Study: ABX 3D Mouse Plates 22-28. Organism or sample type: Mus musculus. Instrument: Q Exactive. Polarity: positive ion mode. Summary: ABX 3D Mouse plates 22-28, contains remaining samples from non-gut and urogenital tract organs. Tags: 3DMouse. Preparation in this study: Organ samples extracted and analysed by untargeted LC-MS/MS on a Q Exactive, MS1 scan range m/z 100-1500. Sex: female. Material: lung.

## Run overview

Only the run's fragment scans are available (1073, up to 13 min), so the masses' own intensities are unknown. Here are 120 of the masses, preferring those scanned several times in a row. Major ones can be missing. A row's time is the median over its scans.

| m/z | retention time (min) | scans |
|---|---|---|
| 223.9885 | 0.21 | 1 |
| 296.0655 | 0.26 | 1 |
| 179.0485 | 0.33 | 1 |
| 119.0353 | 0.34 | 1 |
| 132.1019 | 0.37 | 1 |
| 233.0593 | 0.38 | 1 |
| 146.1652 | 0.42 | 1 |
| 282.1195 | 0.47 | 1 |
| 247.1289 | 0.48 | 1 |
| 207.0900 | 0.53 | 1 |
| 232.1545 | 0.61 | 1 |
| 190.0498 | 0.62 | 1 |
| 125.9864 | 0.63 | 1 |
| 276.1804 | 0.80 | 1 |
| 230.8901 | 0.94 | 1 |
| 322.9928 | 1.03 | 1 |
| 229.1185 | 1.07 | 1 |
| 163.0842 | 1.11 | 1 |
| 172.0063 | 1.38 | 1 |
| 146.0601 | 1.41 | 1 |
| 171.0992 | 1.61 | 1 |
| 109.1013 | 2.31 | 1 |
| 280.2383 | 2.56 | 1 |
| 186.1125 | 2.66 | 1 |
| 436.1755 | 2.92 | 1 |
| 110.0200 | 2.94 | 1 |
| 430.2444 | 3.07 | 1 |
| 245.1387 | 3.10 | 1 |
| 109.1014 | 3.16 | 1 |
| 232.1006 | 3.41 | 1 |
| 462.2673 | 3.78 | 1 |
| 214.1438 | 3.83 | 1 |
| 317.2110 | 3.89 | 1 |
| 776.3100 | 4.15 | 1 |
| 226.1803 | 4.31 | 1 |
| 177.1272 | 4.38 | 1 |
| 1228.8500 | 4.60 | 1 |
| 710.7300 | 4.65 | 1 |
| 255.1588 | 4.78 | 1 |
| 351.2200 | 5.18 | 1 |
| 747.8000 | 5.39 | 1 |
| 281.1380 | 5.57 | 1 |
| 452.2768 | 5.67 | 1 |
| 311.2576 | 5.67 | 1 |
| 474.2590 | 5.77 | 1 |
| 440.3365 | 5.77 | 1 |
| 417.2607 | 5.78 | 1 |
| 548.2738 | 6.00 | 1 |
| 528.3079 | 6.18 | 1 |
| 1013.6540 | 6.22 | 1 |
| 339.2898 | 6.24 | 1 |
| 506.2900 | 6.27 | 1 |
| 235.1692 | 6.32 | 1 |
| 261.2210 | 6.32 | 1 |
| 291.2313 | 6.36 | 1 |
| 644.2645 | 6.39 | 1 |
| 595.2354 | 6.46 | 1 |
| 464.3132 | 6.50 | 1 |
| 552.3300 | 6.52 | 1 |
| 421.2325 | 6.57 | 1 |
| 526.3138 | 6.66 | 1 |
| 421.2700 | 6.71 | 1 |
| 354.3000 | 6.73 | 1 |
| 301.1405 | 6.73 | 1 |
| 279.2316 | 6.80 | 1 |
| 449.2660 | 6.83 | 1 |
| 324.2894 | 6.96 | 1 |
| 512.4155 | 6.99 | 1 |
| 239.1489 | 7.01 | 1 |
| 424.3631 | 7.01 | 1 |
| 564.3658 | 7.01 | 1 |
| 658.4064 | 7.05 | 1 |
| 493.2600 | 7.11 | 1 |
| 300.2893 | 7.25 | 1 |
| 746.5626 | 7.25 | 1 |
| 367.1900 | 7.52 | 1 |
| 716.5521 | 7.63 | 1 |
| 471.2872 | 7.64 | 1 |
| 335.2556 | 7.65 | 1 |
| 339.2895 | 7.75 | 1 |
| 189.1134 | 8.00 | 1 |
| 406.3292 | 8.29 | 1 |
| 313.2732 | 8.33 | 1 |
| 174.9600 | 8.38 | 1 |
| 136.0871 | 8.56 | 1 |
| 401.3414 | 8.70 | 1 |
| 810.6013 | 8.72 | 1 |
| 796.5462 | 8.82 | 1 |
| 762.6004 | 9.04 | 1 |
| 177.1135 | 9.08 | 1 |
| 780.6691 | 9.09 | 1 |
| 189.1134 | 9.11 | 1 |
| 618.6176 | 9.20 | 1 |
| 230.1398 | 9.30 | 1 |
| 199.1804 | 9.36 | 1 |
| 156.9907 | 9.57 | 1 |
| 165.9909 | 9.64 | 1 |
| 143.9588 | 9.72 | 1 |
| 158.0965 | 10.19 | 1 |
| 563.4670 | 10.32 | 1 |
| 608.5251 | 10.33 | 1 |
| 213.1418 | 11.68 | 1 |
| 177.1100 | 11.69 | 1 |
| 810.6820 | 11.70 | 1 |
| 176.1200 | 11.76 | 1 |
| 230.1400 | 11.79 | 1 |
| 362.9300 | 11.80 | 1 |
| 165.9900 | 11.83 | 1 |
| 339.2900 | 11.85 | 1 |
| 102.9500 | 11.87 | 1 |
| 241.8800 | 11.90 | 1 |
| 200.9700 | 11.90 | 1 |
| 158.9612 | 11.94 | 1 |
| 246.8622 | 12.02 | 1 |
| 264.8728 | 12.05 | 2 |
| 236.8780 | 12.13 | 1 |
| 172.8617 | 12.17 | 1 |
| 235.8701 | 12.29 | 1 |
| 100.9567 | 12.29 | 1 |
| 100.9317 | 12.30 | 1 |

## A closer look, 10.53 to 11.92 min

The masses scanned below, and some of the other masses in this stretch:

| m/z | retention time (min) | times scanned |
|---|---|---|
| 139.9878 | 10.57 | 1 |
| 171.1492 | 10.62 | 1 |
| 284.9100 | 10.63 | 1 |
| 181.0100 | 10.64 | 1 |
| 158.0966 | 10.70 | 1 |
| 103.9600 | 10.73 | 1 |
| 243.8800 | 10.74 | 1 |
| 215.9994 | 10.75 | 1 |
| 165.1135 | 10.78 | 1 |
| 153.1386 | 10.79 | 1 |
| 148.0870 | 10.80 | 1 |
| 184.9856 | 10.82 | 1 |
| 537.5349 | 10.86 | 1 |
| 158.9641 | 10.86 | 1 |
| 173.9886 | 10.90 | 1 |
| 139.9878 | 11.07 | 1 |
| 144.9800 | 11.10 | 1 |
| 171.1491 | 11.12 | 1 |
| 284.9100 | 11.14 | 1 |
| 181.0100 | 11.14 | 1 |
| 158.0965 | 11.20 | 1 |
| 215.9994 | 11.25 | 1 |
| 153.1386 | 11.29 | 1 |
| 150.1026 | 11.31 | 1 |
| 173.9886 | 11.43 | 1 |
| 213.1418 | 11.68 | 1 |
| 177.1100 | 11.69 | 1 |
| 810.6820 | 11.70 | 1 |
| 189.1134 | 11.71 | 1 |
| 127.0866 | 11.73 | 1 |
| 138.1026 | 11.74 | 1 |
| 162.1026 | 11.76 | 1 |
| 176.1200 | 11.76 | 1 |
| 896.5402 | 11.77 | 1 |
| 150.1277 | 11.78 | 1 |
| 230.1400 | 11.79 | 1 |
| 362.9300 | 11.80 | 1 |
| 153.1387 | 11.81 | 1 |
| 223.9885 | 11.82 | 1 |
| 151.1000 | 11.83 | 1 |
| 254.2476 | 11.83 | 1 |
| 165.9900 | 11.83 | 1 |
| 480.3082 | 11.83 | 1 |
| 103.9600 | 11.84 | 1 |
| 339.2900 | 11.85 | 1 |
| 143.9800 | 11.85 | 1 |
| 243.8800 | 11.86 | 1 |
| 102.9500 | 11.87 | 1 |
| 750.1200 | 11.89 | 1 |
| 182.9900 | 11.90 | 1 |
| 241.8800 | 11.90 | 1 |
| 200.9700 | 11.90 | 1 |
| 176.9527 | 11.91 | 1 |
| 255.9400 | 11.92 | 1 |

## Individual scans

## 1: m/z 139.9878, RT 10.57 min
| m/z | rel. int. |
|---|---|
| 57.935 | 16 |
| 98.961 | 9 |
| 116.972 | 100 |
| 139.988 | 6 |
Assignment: Reads as inorganic or metal-containing ion. Estimated probability 0.80.

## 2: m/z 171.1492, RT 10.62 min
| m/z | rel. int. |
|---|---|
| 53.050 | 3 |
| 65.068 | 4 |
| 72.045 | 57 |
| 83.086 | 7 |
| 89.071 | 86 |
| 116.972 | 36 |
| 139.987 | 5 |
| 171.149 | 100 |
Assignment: [M+H]+ of C9H18N2O; best candidate, uncertain: 3-Cyclohexyl-1,1-dimethylurea, CN(C)C(=O)NC1CCCCC1. Estimated probability 0.57.
Candidates for C9H18N2O [M+H]+, with the chance of each:
  3-Cyclohexyl-1,1-dimethylurea, CN(C)C(=O)NC1CCCCC1 57%
  none of these 43%
Peaks:
  171.149: C9H19N2O+ (precursor)
  89.071: C3H9N2O+
  83.086: C6H11+
  72.045: C3H6NO+

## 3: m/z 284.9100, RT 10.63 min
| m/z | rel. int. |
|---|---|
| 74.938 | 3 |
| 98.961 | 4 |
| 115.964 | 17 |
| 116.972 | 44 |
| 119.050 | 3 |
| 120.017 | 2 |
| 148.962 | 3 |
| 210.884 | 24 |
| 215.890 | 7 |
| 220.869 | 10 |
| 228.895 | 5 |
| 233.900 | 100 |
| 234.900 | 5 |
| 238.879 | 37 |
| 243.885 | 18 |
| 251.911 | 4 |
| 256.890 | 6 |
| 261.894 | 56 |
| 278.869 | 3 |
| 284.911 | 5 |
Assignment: Reads as inorganic or metal-containing ion. Estimated probability 0.80.

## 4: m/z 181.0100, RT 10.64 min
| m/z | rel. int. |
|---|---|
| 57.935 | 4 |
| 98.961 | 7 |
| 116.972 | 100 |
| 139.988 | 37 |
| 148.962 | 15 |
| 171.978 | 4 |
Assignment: Reads as inorganic or metal-containing ion. Estimated probability 0.80.

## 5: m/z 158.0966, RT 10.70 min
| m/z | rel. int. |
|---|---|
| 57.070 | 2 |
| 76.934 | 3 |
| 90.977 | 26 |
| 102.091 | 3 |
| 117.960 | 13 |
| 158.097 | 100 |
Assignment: Reads as inorganic or metal-containing ion. A better scan would help confirm this. Estimated probability 0.78.

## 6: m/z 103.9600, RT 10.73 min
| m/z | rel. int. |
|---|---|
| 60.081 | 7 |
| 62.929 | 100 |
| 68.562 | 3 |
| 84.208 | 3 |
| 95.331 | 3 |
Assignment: Reads as inorganic or metal-containing ion. A better scan would help confirm this. Estimated probability 0.78.

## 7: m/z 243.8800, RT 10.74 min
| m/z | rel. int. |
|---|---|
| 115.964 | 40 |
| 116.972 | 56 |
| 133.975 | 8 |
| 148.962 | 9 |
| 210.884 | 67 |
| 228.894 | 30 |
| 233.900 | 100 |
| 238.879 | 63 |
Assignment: Reads as inorganic or metal-containing ion. Estimated probability 0.80.

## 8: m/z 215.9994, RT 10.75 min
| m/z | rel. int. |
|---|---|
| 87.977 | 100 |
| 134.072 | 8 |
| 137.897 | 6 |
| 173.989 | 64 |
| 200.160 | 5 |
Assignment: Losses from the precursor: C2H2O to 173.989.

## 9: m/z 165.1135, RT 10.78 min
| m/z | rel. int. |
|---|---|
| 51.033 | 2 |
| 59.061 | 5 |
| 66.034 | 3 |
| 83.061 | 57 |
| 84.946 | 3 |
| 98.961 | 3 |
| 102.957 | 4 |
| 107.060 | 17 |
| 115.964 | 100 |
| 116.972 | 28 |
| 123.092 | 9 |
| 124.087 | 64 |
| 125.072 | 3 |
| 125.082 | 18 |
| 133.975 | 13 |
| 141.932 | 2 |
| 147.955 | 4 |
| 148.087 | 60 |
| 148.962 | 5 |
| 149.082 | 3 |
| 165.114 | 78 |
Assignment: Ion formula probably C8H13N4+. Estimated probability 0.88.
Peaks:
  165.114: C8H13N4+ (precursor)
  148.087: C8H10N3+
  125.082: C5H9N4+
  124.087: C6H10N3+
  123.092: C7H11N2+
  107.060: C6H7N2+
  83.061: C4H7N2+
  59.061: C2H7N2+

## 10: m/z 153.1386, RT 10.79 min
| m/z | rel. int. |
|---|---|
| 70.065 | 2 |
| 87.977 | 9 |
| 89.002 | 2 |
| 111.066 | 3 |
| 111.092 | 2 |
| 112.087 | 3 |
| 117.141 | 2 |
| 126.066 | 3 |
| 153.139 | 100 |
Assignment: Ion formula probably C9H17N2+. A better scan would help confirm this.

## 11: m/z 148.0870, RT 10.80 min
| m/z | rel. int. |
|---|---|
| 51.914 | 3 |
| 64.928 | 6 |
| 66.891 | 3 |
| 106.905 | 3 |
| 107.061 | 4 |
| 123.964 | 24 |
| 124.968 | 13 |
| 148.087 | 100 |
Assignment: Ion formula probably C8H10N3+.

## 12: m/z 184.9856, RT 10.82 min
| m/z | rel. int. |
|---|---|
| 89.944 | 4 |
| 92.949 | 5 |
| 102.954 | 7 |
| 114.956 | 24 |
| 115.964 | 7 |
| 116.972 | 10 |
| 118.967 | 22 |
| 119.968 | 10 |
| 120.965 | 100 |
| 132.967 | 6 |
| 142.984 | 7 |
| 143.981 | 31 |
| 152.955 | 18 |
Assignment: Reads as inorganic or metal-containing ion. Estimated probability 0.80.

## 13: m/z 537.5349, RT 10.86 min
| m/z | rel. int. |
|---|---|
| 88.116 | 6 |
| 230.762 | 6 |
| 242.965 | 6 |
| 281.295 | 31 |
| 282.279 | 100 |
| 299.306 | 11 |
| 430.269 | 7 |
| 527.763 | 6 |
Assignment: [M+H]+ of C34H68N2O2; probably N-[2-(hexadecanoylamino)ethyl]hexadecanamide, CCCCCCCCCCCCCCCC(=O)NCCNC(=O)CCCCCCCCCCCCCCC or a near isomer. Estimated probability 0.71. Likely class: Fatty Acyls.
Peaks:
  299.306: C18H39N2O+
  282.279: C18H36NO+
  281.295: C18H37N2+

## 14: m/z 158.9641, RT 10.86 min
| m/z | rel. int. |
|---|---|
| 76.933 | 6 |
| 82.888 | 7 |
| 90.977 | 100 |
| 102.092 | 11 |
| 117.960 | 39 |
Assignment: Reads as salt cluster ion. Estimated probability 0.80.

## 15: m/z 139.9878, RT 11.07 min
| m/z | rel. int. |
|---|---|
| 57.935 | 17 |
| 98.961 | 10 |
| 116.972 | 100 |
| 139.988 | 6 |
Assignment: Reads as inorganic or metal-containing ion. Estimated probability 0.80.

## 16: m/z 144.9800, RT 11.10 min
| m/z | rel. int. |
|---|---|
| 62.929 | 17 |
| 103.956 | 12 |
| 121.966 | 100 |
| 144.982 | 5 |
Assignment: Reads as inorganic or metal-containing ion. A better scan would help confirm this. Estimated probability 0.78.

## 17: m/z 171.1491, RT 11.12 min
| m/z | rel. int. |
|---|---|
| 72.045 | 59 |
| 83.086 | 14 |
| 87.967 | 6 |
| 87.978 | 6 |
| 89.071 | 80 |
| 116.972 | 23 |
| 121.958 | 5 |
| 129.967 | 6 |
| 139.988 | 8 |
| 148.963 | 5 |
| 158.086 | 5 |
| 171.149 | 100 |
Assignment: [M+H]+ of C9H18N2O; best candidate, uncertain: 3-Cyclohexyl-1,1-dimethylurea, CN(C)C(=O)NC1CCCCC1. Estimated probability 0.56.
Candidates for C9H18N2O [M+H]+, with the chance of each:
  3-Cyclohexyl-1,1-dimethylurea, CN(C)C(=O)NC1CCCCC1 56%
  none of these 44%
Peaks:
  171.149: C9H19N2O+ (precursor)
  89.071: C3H9N2O+
  83.086: C6H11+
  72.045: C3H6NO+

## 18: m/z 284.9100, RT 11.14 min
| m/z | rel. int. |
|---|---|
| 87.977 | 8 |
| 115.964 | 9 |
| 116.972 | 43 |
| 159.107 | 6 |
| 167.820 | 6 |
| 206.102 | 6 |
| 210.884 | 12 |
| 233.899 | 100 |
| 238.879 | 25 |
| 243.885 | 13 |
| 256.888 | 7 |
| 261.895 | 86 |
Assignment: Reads as inorganic or metal-containing ion. Estimated probability 0.80.

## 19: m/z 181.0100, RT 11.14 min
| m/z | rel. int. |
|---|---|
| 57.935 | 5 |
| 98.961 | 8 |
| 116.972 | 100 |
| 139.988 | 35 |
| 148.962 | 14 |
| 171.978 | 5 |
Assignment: Reads as inorganic or metal-containing ion. Estimated probability 0.80.

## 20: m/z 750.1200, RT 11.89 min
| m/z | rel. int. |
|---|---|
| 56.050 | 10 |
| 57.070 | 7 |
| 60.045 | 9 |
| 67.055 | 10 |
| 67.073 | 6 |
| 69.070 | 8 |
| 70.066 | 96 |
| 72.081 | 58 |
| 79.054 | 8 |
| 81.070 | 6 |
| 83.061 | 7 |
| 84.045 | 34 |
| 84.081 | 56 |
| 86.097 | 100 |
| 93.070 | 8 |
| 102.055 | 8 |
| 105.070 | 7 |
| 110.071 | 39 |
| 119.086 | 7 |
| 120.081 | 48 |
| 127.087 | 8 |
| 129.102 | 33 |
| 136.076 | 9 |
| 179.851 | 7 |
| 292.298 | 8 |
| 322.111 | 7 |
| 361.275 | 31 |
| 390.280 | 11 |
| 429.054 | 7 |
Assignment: Low-mass fragments fit 136.076 C8H10NO+, 129.102 C6H13N2O+, 127.087 C6H11N2O+, 120.081 C8H10N+, 119.086 C9H11+, 110.071 C5H8N3+, 105.070 C8H9+, 102.055 C4H8NO2+, 93.070 C7H9+, 86.097 C5H12N+, 84.081 C5H10N+, 84.045 C4H6NO+, 83.061 C4H7N2+, 81.070 C6H9+, 79.054 C6H7+, 72.081 C4H10N+, 70.066 C4H8N+, 69.070 C5H9+, 67.055 C5H7+, 60.045 C2H6NO+, 57.070 C4H9+, 56.050 C3H6N+.

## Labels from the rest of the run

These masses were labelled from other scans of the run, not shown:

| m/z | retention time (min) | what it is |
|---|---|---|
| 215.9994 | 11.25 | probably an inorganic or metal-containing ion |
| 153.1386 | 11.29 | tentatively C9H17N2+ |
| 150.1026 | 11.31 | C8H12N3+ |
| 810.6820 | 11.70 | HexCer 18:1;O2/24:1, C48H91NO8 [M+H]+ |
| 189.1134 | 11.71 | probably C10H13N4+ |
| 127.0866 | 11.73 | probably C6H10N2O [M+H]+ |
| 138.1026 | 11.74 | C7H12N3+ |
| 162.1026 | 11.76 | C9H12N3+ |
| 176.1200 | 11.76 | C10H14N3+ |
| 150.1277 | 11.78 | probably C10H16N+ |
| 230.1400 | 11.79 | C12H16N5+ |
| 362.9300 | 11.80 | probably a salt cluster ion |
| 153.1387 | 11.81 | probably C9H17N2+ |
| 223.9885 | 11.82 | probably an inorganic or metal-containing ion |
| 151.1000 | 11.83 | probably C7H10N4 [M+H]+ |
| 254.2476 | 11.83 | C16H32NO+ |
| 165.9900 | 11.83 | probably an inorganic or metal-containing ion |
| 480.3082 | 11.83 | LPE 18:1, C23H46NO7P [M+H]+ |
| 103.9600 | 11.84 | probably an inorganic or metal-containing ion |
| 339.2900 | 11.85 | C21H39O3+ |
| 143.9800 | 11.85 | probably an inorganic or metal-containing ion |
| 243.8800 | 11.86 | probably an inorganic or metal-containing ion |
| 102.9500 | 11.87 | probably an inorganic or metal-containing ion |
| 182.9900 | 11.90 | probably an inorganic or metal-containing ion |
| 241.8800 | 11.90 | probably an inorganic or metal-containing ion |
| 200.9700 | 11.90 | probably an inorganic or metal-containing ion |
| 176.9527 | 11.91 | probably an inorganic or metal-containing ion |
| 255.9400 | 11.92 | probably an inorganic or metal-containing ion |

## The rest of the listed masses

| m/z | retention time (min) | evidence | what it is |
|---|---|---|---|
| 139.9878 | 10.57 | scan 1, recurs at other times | probably an inorganic or metal-containing ion (perhaps background, or a peak's tail) |
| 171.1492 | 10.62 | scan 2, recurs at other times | tentatively 3-Cyclohexyl-1,1-dimethylurea, C9H18N2O [M+H]+ (perhaps background, or a peak's tail) |
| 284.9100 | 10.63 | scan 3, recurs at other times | probably an inorganic or metal-containing ion (perhaps background, or a peak's tail) |
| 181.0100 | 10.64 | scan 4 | probably an inorganic or metal-containing ion |
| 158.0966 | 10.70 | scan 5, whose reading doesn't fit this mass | unassigned |
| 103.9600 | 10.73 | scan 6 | probably an inorganic or metal-containing ion |
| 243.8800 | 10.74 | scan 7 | probably an inorganic or metal-containing ion |
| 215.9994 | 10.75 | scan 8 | unassigned |
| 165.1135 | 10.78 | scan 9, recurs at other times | tentatively C8H13N4+ (perhaps background, or a peak's tail) |
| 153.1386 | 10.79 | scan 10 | tentatively C9H17N2+ |
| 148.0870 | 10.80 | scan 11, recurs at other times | tentatively C8H10N3+ (perhaps background, or a peak's tail) |
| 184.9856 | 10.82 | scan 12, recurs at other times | probably an inorganic or metal-containing ion (perhaps background, or a peak's tail) |
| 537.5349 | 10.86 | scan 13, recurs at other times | likely N-[2-(hexadecanoylamino)ethyl]hexadecanamide or an isomer, C34H68N2O2 [M+H]+, usually a lab contaminant (perhaps background, or a peak's tail) |
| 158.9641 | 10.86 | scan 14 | probably a salt cluster ion |
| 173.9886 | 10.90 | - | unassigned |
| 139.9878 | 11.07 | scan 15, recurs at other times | probably an inorganic or metal-containing ion (perhaps background, or a peak's tail) |
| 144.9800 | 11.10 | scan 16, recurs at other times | probably an inorganic or metal-containing ion (perhaps background, or a peak's tail) |
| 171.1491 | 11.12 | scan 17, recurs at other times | tentatively 3-Cyclohexyl-1,1-dimethylurea, C9H18N2O [M+H]+ (perhaps background, or a peak's tail) |
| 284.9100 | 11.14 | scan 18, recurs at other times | probably an inorganic or metal-containing ion (perhaps background, or a peak's tail) |
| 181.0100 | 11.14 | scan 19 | probably an inorganic or metal-containing ion |
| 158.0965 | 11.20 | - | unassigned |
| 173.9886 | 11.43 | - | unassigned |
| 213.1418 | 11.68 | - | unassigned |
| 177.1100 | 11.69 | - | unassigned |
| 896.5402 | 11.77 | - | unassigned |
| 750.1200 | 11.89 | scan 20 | unassigned |